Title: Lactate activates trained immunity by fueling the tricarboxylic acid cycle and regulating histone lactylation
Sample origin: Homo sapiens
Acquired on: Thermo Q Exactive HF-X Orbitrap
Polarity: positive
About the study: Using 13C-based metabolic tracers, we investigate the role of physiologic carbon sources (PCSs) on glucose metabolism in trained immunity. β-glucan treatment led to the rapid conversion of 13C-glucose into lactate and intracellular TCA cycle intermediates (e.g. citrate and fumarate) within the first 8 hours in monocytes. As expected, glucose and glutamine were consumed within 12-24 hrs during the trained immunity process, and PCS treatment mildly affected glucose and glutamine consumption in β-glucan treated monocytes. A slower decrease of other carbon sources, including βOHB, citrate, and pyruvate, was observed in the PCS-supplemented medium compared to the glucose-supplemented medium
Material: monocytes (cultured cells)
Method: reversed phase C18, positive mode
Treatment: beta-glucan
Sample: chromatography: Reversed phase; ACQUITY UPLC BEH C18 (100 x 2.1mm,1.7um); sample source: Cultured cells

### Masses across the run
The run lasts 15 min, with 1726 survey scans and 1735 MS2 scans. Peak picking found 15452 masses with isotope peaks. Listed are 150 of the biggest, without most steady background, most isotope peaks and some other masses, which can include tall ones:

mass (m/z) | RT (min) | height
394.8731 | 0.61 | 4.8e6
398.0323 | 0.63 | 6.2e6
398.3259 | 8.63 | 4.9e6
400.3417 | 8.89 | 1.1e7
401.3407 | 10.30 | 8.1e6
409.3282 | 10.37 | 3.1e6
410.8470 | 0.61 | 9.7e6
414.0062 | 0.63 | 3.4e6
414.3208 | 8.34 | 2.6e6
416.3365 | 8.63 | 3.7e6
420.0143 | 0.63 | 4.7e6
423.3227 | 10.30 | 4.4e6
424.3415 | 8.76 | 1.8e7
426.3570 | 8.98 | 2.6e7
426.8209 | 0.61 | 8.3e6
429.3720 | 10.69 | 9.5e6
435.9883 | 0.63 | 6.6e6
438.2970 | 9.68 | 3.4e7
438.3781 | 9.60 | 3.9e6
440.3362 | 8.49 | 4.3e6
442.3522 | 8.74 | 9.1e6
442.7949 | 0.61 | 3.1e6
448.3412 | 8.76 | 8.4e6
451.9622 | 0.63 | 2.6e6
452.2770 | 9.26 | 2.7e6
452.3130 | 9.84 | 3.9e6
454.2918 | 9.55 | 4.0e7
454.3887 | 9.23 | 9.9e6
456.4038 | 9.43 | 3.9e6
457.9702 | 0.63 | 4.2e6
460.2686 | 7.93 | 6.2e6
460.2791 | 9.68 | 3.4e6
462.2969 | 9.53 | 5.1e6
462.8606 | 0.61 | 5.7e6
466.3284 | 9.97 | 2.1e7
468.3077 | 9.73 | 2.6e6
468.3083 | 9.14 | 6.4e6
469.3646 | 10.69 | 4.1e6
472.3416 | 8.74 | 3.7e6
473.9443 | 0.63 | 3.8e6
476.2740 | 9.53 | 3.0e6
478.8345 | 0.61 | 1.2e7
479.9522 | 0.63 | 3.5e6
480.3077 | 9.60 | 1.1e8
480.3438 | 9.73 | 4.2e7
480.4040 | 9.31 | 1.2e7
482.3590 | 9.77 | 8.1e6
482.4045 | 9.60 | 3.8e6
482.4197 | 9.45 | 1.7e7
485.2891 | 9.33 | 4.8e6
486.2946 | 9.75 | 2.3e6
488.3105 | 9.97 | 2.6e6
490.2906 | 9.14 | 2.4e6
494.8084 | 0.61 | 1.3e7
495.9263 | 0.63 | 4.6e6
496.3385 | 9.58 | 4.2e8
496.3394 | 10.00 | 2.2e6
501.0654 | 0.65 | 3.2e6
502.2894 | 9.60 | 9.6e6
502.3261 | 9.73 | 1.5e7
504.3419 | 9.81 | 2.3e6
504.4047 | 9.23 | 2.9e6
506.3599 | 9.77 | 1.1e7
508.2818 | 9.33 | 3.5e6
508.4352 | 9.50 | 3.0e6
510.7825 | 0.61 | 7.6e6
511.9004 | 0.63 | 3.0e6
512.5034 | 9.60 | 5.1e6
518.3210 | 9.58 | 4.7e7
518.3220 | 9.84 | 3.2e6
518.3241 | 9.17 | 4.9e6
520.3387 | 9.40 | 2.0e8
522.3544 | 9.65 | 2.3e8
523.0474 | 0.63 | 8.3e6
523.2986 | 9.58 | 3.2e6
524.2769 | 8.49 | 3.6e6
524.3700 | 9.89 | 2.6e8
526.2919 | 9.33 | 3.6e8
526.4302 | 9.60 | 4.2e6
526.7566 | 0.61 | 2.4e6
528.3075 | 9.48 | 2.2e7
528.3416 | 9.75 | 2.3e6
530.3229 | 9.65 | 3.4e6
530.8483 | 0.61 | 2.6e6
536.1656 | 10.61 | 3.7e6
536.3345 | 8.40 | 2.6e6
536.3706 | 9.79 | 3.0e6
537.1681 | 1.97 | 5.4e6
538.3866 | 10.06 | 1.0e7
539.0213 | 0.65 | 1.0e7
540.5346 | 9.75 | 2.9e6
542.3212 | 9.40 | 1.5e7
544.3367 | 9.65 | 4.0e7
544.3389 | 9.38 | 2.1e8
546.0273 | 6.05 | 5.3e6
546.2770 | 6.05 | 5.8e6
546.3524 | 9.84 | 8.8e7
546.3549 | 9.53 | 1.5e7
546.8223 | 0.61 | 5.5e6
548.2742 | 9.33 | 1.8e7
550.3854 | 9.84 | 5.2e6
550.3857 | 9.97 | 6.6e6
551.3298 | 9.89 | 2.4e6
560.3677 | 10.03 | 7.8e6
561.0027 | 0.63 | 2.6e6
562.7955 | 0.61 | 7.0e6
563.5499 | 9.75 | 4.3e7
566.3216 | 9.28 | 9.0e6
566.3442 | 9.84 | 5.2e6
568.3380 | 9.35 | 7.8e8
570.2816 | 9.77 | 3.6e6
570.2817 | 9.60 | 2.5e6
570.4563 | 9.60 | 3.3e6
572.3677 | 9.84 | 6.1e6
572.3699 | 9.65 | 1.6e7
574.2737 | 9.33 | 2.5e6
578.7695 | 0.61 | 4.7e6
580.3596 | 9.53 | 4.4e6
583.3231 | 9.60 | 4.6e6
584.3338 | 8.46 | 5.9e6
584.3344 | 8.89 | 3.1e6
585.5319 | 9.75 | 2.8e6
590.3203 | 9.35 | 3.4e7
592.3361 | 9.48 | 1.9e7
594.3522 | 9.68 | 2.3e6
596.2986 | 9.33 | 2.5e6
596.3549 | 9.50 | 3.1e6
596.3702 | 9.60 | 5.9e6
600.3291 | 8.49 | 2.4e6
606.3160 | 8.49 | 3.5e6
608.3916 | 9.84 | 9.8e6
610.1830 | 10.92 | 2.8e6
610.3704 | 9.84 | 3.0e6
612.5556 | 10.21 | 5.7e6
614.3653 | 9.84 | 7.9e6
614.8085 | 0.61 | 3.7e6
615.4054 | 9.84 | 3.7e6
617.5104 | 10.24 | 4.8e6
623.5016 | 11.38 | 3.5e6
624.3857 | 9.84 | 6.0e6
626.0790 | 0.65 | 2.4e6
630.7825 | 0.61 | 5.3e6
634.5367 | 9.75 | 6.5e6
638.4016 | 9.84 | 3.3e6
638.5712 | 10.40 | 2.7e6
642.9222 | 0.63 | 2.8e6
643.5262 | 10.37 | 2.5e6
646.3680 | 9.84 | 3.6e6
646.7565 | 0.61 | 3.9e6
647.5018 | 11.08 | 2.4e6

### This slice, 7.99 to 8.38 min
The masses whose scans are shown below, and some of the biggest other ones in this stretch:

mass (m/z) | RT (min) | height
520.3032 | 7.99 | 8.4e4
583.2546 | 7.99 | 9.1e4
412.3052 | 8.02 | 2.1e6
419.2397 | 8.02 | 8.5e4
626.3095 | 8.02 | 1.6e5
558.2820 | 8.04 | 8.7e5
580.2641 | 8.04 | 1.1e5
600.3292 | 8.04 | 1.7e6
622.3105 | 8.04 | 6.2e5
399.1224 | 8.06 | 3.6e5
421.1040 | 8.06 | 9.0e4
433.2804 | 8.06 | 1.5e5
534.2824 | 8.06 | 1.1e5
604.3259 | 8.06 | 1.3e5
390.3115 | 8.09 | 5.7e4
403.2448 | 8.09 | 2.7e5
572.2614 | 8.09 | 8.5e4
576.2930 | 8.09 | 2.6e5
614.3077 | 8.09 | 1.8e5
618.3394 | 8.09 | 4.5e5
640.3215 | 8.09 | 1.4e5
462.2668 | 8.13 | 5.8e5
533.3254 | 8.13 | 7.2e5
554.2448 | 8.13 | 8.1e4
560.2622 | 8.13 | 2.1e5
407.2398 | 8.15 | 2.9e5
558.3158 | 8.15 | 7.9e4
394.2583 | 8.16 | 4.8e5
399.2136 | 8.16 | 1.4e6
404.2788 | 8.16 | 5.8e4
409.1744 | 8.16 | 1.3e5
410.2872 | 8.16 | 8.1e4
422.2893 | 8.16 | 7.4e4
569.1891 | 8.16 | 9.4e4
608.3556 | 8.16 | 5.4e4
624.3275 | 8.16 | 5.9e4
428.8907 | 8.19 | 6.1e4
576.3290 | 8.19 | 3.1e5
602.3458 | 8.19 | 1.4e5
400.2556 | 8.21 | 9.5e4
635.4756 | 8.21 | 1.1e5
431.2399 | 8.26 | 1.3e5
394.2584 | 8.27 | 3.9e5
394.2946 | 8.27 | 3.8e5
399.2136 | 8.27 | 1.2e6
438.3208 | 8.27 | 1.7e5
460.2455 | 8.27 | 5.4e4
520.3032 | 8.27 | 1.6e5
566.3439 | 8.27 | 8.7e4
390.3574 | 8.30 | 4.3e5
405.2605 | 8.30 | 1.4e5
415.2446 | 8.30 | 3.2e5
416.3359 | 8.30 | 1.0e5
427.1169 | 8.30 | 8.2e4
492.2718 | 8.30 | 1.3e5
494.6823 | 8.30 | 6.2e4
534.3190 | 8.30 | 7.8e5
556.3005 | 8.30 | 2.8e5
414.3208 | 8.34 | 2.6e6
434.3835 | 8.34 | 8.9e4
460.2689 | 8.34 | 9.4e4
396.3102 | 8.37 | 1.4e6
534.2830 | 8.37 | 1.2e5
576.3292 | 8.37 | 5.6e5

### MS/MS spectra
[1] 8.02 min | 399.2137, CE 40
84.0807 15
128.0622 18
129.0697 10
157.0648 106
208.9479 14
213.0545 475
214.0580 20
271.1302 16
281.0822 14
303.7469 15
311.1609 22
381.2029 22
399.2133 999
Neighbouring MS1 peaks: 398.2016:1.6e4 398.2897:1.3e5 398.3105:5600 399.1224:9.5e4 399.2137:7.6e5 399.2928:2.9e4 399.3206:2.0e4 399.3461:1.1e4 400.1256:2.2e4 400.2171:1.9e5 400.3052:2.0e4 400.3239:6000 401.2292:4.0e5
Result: Tentative composition C22H32NaO5+. Another ion of the same compound would help confirm this.
Assigned peaks:
- 399.2133 = precursor
- 381.2029 = C22H30NaO4+ loss of H2O
- 311.1609 = C18H24NaO3+ loss of C4H8O2
- 213.0545 = C13H9O3+
- 157.0648 = C11H9O+

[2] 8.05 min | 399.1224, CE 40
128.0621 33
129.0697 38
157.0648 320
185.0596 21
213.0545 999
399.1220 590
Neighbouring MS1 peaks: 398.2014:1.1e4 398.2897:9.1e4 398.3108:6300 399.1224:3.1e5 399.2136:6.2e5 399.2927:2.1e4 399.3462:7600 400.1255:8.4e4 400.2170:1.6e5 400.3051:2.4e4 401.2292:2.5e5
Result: Likely formula C25H18O5 ([M+H]+, ion C25H19O5+). The spectrum may be mixed.
Assigned peaks:
- 399.1220 = precursor
- 213.0545 = C13H9O3+
- 157.0648 = C11H9O+
Possible structures for C25H18O5 [M+H]+ (probability):
- 17% bis[4-(4-hydroxyphenoxy)phenyl]methanone, O=C(c1ccc(Oc2ccc(O)cc2)cc1)c1ccc(Oc2ccc(O)cc2)cc1
- 8% bis[4-hydroxy-2-(4-hydroxyphenyl)phenyl]methanone, O=C(c1ccc(O)cc1-c1ccc(O)cc1)c1ccc(O)cc1-c1ccc(O)cc1
- 7% bis[4-(3-hydroxyphenoxy)phenyl]methanone, O=C(c1ccc(Oc2cccc(O)c2)cc1)c1ccc(Oc2cccc(O)c2)cc1
- 68% something else

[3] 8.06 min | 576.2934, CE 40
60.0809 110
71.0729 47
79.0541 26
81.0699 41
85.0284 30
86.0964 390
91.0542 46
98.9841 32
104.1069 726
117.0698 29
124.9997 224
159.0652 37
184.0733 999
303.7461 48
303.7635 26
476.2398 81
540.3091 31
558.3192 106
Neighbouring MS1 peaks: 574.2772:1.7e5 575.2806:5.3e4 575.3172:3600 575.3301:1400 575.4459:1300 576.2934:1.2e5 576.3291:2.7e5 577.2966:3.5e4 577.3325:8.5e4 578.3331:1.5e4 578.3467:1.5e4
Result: Ranked ion formulas (unconfirmed): C27H47NO10P+ 0.59. If right, neutral C27H46NO10P, [M+H]+. If C27H47NO10P+: peaks explained: 476.2398 C22H39NO8P+, 124.9997 C2H6O4P+, 104.1069 C5H14NO+, 91.0542 C7H7+, 86.0964 C5H12N+, 81.0699 C6H9+, 60.0809 C3H10N+. The spectrum may be mixed.

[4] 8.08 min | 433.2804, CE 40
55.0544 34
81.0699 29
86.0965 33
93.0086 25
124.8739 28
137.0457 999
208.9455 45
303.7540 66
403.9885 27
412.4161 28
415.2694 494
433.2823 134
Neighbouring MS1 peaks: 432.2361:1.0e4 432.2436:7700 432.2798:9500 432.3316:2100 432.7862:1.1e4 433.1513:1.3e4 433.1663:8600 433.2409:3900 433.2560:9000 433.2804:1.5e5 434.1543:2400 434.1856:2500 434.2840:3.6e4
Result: Tentative composition C23H37N4O4+.
Assigned peaks:
- 433.2823 = precursor
- 415.2694 = C23H35N4O3+ loss of H2O
- 137.0457 = C5H5N4O+

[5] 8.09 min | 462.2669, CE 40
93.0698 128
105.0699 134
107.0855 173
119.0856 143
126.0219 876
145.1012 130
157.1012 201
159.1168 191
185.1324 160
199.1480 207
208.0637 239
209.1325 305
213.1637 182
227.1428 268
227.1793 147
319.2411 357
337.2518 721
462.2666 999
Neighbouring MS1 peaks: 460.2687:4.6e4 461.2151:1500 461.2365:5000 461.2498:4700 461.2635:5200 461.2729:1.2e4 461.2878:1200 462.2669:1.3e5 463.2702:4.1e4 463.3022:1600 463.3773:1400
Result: Tentative composition C26H40NO4S+.
Assigned peaks:
- 462.2666 = precursor
- 337.2518 = C24H33O+
- 319.2411 = C24H31+
- 227.1793 = C17H23+
- 227.1428 = C16H19O+
- 213.1637 = C16H21+
- 209.1325 = C16H17+
- 208.0637 = C7H14NO4S+
- 199.1480 = C15H19+
- 185.1324 = C14H17+
- 159.1168 = C12H15+
- 157.1012 = C12H13+
- 145.1012 = C11H13+
- 126.0219 = C2H8NO3S+
- 119.0856 = C9H11+
- 107.0855 = C8H11+
- 105.0699 = C8H9+
- 93.0698 = C7H9+

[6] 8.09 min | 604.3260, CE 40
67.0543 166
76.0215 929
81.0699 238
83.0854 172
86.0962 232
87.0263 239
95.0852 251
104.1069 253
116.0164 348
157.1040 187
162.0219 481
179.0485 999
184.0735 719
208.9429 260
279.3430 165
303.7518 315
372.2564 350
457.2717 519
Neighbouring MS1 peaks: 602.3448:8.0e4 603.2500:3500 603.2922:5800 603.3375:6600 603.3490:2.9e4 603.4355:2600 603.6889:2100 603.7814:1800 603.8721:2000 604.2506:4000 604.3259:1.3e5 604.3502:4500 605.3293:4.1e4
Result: Low-mass fragments fit 104.1069 C5H14NO+, 95.0852 C7H11+, 86.0962 C5H12N+, 83.0854 C6H11+, 81.0699 C6H9+, 67.0543 C5H7+. Commonly read as 104.1069 (choline), though other structures fit.

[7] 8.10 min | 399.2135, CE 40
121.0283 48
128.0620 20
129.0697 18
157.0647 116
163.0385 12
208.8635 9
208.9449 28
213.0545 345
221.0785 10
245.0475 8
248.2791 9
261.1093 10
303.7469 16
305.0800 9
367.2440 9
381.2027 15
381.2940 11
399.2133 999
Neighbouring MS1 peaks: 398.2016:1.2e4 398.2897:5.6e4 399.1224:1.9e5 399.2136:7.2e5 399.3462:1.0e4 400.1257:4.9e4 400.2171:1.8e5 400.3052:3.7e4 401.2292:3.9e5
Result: Ion formula C22H32NaO5+; adduct and structure open. Another ion of the same compound would help confirm this.
Assigned peaks:
- 399.2133 = precursor
- 381.2027 = C22H30NaO4+ loss of H2O
- 213.0545 = C13H9O3+
- 157.0647 = C11H9O+
- 129.0697 = C10H9+
- 121.0283 = C7H5O2+

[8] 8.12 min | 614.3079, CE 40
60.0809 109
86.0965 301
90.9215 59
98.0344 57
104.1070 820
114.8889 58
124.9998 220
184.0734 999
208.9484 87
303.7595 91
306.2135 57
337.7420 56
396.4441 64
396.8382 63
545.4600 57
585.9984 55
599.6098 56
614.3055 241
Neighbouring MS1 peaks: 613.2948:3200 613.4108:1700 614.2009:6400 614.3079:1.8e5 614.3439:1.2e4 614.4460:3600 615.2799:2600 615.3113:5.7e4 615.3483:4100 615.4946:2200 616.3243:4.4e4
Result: Tentative composition C30H49NO10P+.
Assigned peaks:
- 614.3055 = precursor
- 208.9484 = C4H2O8P+
- 124.9998 = C2H6O4P+
- 104.1070 = C5H14NO+
- 86.0965 = C5H12N+
- 60.0809 = C3H10N+

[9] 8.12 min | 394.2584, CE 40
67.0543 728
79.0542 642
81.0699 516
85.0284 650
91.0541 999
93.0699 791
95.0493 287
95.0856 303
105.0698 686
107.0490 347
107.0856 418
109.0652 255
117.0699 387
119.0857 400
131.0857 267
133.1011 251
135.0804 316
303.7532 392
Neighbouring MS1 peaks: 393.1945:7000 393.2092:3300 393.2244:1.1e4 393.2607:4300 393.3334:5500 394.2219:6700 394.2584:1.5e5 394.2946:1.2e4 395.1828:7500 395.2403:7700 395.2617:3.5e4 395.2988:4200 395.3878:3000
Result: Ion formula C22H36NO5+; adduct and structure open.
Assigned peaks:
- 135.0804 = C9H11O+
- 133.1011 = C10H13+
- 131.0857 = C10H11+
- 119.0857 = C9H11+
- 117.0699 = C9H9+
- 109.0652 = C7H9O+
- 107.0856 = C8H11+
- 107.0490 = C7H7O+
- 105.0698 = C8H9+
- 95.0856 = C7H11+
- 95.0493 = C6H7O+
- 93.0699 = C7H9+
- 91.0541 = C7H7+
- 85.0284 = C4H5O2+
- 81.0699 = C6H9+
- 79.0542 = C6H7+
- 67.0543 = C5H7+

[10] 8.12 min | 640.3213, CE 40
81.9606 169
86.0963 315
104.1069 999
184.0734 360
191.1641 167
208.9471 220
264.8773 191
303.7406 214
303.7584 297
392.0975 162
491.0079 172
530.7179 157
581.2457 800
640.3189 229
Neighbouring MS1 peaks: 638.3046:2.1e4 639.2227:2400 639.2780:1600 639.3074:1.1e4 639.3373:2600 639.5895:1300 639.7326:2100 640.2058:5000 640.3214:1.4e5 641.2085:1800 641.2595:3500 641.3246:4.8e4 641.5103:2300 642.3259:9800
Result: Tentative composition C30H52NNaO10P+. Another ion of the same compound would help confirm this.

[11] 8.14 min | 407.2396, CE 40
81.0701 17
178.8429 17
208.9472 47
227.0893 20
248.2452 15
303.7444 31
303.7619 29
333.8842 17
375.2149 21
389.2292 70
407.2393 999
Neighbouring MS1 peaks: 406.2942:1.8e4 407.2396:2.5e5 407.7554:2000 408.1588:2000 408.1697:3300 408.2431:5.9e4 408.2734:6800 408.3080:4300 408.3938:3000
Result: Tentative composition C21H36NaO6+.

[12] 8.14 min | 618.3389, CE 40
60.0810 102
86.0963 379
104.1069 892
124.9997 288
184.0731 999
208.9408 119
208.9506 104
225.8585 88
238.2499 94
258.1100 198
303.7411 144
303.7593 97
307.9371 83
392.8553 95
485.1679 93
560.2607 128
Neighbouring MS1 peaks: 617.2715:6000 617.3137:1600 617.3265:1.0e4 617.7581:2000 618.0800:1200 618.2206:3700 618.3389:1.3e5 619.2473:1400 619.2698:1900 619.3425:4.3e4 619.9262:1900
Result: Likely formula C30H52NO10P ([M+H]+, ion C30H53NO10P+). Likely class: Glycerophospholipids.
Assigned peaks:
- 560.2607 = C26H43NO10P+ loss of C4H10
- 258.1100 = C8H21NO6P+
- 124.9997 = C2H6O4P+
- 104.1069 = C5H14NO+
- 86.0963 = C5H12N+
- 60.0810 = C3H10N+

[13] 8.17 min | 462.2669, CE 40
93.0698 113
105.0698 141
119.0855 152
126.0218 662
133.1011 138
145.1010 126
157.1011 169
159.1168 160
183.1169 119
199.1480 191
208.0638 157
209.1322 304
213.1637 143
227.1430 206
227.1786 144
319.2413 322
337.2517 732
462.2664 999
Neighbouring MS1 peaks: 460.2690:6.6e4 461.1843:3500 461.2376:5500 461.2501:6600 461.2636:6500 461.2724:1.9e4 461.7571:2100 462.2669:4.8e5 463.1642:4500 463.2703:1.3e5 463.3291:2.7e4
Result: Tentative composition C26H40NO4S+. May be an in-source fragment.
Assigned peaks:
- 462.2664 = precursor
- 337.2517 = C24H33O+
- 319.2413 = C24H31+
- 227.1786 = C17H23+
- 227.1430 = C16H19O+
- 213.1637 = C16H21+
- 209.1322 = C16H17+
- 208.0638 = C7H14NO4S+
- 199.1480 = C15H19+
- 183.1169 = C14H15+
- 159.1168 = C12H15+
- 157.1011 = C12H13+
- 145.1010 = C11H13+
- 133.1011 = C10H13+
- 126.0218 = C2H8NO3S+
- 119.0855 = C9H11+
- 105.0698 = C8H9+
- 93.0698 = C7H9+

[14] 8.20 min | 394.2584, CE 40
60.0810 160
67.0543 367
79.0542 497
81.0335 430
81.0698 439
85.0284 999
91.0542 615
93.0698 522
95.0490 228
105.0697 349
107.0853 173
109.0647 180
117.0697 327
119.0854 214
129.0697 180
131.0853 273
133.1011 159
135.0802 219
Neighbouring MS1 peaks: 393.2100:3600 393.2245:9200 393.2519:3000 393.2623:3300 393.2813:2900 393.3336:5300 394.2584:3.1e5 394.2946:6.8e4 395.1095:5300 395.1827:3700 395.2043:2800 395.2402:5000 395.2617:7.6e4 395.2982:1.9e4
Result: Lipid: CAR 15:4;O (C22H35NO5, [M+H]+).
Assigned peaks:
- 135.0802 = C9H11O+
- 133.1011 = C10H13+
- 131.0853 = C10H11+
- 129.0697 = C10H9+
- 119.0854 = C9H11+
- 117.0697 = C9H9+
- 109.0647 = C7H9O+
- 107.0853 = C8H11+
- 105.0697 = C8H9+
- 95.0490 = C6H7O+
- 93.0698 = C7H9+
- 91.0542 = C7H7+
- 85.0284 = C4H5O2+
- 81.0698 = C6H9+
- 81.0335 = C5H5O+
- 79.0542 = C6H7+
- 67.0543 = C5H7+
- 60.0810 = C3H10N+

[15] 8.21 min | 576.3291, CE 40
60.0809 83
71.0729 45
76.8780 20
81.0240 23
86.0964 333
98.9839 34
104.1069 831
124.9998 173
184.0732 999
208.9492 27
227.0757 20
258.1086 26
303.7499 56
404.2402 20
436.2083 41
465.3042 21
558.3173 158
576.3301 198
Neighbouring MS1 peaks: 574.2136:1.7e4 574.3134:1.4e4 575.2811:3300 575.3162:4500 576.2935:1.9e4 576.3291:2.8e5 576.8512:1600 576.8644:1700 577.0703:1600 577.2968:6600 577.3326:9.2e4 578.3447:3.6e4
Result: Likely formula C28H50NO9P ([M+H]+, ion C28H51NO9P+).
Assigned peaks:
- 576.3301 = precursor
- 558.3173 = C28H49NO8P+ loss of H2O
- 436.2083 = C19H35NO8P+
- 124.9998 = C2H6O4P+
- 104.1069 = C5H14NO+
- 86.0964 = C5H12N+
- 60.0809 = C3H10N+

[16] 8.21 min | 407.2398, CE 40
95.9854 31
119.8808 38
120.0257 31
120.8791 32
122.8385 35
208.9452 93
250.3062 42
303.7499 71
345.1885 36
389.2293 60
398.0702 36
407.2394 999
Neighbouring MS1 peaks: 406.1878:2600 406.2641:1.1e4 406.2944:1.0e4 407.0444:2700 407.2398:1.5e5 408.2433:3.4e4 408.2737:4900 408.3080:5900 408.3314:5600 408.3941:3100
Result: Tentative composition C21H36NaO6+. A better scan would help confirm this.

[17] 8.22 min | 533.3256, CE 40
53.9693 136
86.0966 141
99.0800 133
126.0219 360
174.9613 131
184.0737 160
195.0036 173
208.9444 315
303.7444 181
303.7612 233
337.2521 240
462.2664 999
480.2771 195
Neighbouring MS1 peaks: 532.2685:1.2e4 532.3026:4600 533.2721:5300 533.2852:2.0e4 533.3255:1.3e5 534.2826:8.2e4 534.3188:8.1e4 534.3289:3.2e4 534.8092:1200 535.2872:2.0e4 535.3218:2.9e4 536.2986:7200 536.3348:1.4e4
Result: Likely Taurocholic acid, CC(CCC(=O)NCCS(=O)(=O)O)C1CCC2C3C(O)CC4CC(O)CCC4(C)C3CC(O)C12C or a close isomer (C26H45NO7S, [M+NH4]+). Likely class: Steroids and steroid derivatives.
Assigned peaks:
- 480.2771 = C26H42NO5S+ loss of 2 H2O + NH3
- 462.2664 = C26H40NO4S+
- 126.0219 = C2H8NO3S+
- 99.0800 = C6H11O+
- 86.0966 = C5H12N+

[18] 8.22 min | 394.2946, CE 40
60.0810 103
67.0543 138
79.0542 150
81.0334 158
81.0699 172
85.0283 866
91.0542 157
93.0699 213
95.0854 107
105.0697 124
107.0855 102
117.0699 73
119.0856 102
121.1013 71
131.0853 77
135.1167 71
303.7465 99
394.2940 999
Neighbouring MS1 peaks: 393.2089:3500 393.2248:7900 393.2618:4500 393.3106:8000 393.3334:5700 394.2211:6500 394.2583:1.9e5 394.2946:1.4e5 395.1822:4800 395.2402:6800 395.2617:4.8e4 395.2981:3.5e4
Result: Ion formula C23H40NO4+; adduct and structure open.
Assigned peaks:
- 394.2940 = precursor
- 135.1167 = C10H15+
- 131.0853 = C10H11+
- 121.1013 = C9H13+
- 119.0856 = C9H11+
- 117.0699 = C9H9+
- 107.0855 = C8H11+
- 105.0697 = C8H9+
- 95.0854 = C7H11+
- 93.0699 = C7H9+
- 91.0542 = C7H7+
- 85.0283 = C4H5O2+
- 81.0699 = C6H9+
- 81.0334 = C5H5O+
- 79.0542 = C6H7+
- 67.0543 = C5H7+
- 60.0810 = C3H10N+

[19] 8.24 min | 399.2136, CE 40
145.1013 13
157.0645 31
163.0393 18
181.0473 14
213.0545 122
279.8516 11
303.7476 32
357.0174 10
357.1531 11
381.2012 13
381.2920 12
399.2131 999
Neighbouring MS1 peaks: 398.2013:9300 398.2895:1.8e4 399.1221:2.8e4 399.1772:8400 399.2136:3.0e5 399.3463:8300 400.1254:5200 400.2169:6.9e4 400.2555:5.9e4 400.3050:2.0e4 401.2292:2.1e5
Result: Ion formula C22H32NaO5+; adduct and structure open. Another ion of the same compound would help confirm this.
Assigned peaks:
- 399.2131 = precursor
- 213.0545 = C13H9O3+
- 181.0473 = C7H10NaO4+
- 163.0393 = C9H7O3+
- 157.0645 = C11H9O+
- 145.1013 = C11H13+

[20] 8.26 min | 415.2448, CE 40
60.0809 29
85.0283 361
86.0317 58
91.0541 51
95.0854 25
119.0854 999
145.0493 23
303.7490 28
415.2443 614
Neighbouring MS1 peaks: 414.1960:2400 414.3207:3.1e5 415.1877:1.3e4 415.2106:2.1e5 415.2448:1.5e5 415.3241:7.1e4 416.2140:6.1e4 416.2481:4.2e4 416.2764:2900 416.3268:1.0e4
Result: Ranked ion formulas (unconfirmed): C20H35N2O7+ 0.12. Low-mass fragments fit 119.0854 C9H11+, 91.0541 C7H7+, 85.0283 C4H5O2+. Commonly read as 85.0283 (the acylcarnitine marker), though other structures fit. The spectrum may be mixed.

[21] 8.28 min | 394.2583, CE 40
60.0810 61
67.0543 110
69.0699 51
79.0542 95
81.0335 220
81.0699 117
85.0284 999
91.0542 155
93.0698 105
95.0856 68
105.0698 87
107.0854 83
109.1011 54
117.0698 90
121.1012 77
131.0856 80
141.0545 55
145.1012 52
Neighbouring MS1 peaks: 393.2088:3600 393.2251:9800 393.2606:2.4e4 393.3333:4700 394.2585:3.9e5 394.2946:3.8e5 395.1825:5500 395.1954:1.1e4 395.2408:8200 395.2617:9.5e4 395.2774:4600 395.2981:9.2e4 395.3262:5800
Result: Ion formula C22H36NO5+; adduct and structure open.
Assigned peaks:
- 145.1012 = C11H13+
- 141.0545 = C7H9O3+
- 131.0856 = C10H11+
- 121.1012 = C9H13+
- 117.0698 = C9H9+
- 109.1011 = C8H13+
- 107.0854 = C8H11+
- 105.0698 = C8H9+
- 95.0856 = C7H11+
- 93.0698 = C7H9+
- 91.0542 = C7H7+
- 85.0284 = C4H5O2+
- 81.0699 = C6H9+
- 81.0335 = C5H5O+
- 79.0542 = C6H7+
- 69.0699 = C5H9+
- 67.0543 = C5H7+

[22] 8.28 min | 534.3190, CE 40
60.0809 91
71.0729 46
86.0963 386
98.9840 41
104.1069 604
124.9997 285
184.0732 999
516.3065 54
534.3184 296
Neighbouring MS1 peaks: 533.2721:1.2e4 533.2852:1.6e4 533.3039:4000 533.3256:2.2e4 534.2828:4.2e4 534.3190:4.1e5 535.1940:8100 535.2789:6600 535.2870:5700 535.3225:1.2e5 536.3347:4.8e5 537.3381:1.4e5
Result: Likely the lipid PC 18:2 (C26H48NO8P, [M+H]+).
Assigned peaks:
- 534.3184 = precursor
- 516.3065 = C26H47NO7P+ loss of H2O
- 124.9997 = C2H6O4P+
- 104.1069 = C5H14NO+
- 98.9840 = H4O4P+
- 86.0963 = C5H12N+
- 60.0809 = C3H10N+

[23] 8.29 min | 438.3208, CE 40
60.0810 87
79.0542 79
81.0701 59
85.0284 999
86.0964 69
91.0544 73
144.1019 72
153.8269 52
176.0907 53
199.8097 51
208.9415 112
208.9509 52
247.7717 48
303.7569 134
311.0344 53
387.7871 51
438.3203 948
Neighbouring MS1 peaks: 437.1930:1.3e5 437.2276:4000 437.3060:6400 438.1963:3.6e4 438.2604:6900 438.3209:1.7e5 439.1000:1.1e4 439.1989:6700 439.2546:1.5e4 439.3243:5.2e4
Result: Fragments are those of a acylcarnitine. Mass fits CAR 18:3;O, C25H43NO5, as [M+H]+.
Assigned peaks:
- 438.3203 = precursor
- 176.0907 = C7H14NO4+
- 144.1019 = C7H14NO2+
- 91.0544 = C7H7+
- 86.0964 = C5H12N+
- 85.0284 = C4H5O2+
- 81.0701 = C6H9+
- 79.0542 = C6H7+
- 60.0810 = C3H10N+

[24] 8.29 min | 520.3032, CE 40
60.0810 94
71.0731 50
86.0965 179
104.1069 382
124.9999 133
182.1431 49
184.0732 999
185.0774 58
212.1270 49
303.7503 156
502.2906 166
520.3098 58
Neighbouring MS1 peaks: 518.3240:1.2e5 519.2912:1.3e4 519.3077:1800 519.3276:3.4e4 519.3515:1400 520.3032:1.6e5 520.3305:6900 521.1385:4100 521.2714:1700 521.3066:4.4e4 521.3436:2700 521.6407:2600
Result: Tentatively the lipid LPC 17:3;O (C25H46NO8P, [M+H]+).
Assigned peaks:
- 502.2906 = C25H45NO7P+ loss of H2O
- 124.9999 = C2H6O4P+
- 104.1069 = C5H14NO+
- 86.0965 = C5H12N+
- 60.0810 = C3H10N+

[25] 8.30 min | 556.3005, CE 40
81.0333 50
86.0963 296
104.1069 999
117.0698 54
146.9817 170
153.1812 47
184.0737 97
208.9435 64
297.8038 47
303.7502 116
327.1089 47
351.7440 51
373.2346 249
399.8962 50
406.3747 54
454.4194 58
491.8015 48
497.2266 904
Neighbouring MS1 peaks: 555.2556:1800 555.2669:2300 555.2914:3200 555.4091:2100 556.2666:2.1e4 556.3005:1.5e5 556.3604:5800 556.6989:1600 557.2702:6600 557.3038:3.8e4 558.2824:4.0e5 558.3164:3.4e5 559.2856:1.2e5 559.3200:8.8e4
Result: Comes out with scan 22, and together they fit one molecule, C26H48NO8P, as [M+H]+ there and [M+Na]+ here. The ion is then C26H48NNaO8P+.
Assigned peaks:
- 497.2266 = C23H39NaO8P+ loss of C3H9N
- 146.9817 = C2H5NaO4P+
- 117.0698 = C9H9+
- 104.1069 = C5H14NO+
- 86.0963 = C5H12N+
- 81.0333 = C5H5O+
Possible structures for C26H48NO8P [M+Na]+ (probability):
- 12% CCCCCc1oc(CCCCCCC(=O)OCC(O)COP(=O)([O-])OCC[N+](C)(C)C)c(C)c1C (in silico)
- 5% CCCCCc1oc(CCCCCCC(=O)OC(CO)COP(=O)([O-])OCC[N+](C)(C)C)c(C)c1C (in silico)
- 83% something else

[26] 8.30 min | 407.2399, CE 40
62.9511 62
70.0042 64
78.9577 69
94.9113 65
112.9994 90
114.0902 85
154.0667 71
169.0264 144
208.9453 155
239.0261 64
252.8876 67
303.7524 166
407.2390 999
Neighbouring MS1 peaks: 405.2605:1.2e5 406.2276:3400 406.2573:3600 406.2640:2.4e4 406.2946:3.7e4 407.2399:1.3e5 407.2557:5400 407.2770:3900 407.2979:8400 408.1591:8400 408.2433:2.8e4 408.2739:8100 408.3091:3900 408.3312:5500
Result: Tentative composition C21H36NaO6+. A better scan would help confirm this.

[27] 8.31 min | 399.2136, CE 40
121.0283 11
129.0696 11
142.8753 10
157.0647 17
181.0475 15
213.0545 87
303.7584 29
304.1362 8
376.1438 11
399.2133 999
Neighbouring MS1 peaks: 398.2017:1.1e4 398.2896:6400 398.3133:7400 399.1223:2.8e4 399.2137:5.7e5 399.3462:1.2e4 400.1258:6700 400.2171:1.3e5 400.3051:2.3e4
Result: Ion formula C22H32NaO5+; adduct and structure open. Another ion of the same compound would help confirm this.
Assigned peaks:
- 399.2133 = precursor
- 213.0545 = C13H9O3+
- 181.0475 = C7H10NaO4+
- 157.0647 = C11H9O+
- 129.0696 = C10H9+
- 121.0283 = C7H5O2+

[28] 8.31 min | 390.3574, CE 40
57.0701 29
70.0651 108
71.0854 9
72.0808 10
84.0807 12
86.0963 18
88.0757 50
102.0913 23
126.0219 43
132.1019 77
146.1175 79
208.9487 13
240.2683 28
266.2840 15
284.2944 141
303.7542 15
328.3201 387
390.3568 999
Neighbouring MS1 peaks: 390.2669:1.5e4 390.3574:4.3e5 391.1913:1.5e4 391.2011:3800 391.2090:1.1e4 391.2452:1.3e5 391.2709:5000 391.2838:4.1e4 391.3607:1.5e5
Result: Likely CCCCCCCCCCCCCCN(CCOCCO)CCOCCO or a close isomer (C22H47NO4, [M+H]+).
Assigned peaks:
- 390.3568 = precursor
- 328.3201 = C20H42NO2+ loss of C2H6O2
- 284.2944 = C18H38NO+
- 240.2683 = C16H34N+
- 146.1175 = C7H16NO2+
- 132.1019 = C6H14NO2+
- 102.0913 = C5H12NO+
- 88.0757 = C4H10NO+
- 86.0963 = C5H12N+
- 70.0651 = C4H8N+
- 57.0701 = C4H9+

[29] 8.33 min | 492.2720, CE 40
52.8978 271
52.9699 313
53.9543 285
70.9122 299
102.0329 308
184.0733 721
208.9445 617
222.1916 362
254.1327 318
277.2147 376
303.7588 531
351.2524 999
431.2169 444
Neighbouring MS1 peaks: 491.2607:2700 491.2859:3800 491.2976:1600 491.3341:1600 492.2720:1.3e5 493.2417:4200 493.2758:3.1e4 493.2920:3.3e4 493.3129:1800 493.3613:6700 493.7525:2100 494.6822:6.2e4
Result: Tentative composition C23H43NO8P+.

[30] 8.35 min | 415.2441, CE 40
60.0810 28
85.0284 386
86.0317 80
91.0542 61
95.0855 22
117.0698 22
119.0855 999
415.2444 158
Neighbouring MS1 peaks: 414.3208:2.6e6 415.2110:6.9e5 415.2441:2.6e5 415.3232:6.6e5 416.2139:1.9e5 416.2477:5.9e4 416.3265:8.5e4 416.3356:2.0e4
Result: Ranked ion formulas (unconfirmed): C20H35N2O7+ 0.47. Low-mass fragments fit 119.0855 C9H11+, 91.0542 C7H7+, 85.0284 C4H5O2+. Commonly read as 85.0284 (the acylcarnitine marker), though other structures fit. The spectrum may be mixed.

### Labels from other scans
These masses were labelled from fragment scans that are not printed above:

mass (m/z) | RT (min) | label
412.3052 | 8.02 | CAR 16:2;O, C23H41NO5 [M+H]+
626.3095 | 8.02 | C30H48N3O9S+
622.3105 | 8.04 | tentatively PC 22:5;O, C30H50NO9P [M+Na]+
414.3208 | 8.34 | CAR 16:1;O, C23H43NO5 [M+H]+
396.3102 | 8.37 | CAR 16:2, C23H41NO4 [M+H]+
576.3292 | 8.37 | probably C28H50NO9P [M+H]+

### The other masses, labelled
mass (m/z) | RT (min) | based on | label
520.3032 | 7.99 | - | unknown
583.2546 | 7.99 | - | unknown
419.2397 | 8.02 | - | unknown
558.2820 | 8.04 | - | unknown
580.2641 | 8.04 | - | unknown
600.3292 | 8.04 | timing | probably [M+H]+ of the molecule that gives 622.3105 (tentatively PC 22:5;O)
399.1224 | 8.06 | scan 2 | probably C25H18O5 [M+H]+ (the spectrum may be mixed)
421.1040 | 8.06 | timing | probably [M+Na]+ of the molecule that gives 399.1224 (C25H18O5)
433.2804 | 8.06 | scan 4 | tentatively C23H37N4O4+
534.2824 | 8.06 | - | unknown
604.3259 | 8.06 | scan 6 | unknown
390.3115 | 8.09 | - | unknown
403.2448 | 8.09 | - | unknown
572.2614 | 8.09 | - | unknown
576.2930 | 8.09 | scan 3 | unknown
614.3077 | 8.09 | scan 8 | tentatively C30H49NO10P+
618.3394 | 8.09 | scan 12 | probably C30H52NO10P [M+H]+
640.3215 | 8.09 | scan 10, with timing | probably [M+Na]+ of the molecule that gives 618.3394 (C30H52NO10P)
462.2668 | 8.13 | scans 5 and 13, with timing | C26H40NO4S+, probably an in-source fragment of the molecule that gives 533.3254 (likely Taurocholic acid or an isomer)
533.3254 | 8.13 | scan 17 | likely Taurocholic acid or an isomer, C26H45NO7S [M+NH4]+
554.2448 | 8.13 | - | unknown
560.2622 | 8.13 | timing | probably [M+2Na-H]+ of the molecule that gives 533.3254 (likely Taurocholic acid or an isomer)
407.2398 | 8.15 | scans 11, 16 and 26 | tentatively C21H36NaO6+
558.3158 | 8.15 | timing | probably an in-source fragment of the molecule that gives 576.3290 (C28H50NO9P)
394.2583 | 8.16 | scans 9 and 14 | CAR 15:4;O, C22H35NO5 [M+H]+
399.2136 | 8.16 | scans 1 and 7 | tentatively C22H32NaO5+
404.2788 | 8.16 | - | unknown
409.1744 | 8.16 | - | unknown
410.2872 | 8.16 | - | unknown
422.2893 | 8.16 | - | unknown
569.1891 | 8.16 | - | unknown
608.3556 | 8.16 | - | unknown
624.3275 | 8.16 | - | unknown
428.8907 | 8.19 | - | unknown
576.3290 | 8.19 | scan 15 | probably C28H50NO9P [M+H]+
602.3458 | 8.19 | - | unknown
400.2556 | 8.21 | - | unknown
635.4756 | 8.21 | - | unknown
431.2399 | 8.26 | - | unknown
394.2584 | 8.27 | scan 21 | C22H36NO5+
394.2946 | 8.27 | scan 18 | C23H40NO4+
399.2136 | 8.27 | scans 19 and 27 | probably C22H32NaO5+
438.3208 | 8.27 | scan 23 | CAR 18:3;O, C25H43NO5 [M+H]+
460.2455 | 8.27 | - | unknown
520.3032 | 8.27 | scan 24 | tentatively LPC 17:3;O, C25H46NO8P [M+H]+
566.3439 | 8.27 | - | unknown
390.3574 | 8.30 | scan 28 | likely CCCCCCCCCCCCCCN(CCOCCO)CCOCCO or an isomer, C22H47NO4 [M+H]+, usually a lab contaminant
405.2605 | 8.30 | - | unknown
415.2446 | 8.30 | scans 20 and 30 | unknown
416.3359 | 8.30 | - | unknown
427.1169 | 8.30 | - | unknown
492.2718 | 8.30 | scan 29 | tentatively C23H43NO8P+
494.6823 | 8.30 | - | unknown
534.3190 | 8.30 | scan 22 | likely PC 18:2, C26H48NO8P [M+H]+
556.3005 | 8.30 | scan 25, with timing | probably [M+Na]+ of the molecule that gives 534.3190 (likely PC 18:2)
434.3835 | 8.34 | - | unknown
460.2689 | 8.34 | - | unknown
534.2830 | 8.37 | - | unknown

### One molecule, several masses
- At 8.04 min, 2 masses probably come from one molecule, tentatively PC 22:5;O (C30H50NO9P): 622.3105 [M+Na]+ and 600.3292 [M+H]+.
- At 8.06 min, 2 masses probably come from one molecule, C25H18O5: 399.1224 [M+H]+ and 421.1040 [M+Na]+.
- At 8.09 min, 2 masses probably come from one molecule, C30H52NO10P: 618.3394 [M+H]+ and 640.3215 [M+Na]+.
- At 8.13 min, 3 masses probably come from one molecule, likely Taurocholic acid or an isomer (C26H45NO7S): 533.3254 [M+NH4]+, 560.2622 [M+2Na-H]+ and 462.2668 fragment.
- At 8.19 min, 2 masses probably come from one molecule, C28H50NO9P: 576.3290 [M+H]+ and 558.3158 fragment.
- At 8.30 min, 2 masses probably come from one molecule, likely PC 18:2 (C26H48NO8P): 534.3190 [M+H]+ and 556.3005 [M+Na]+.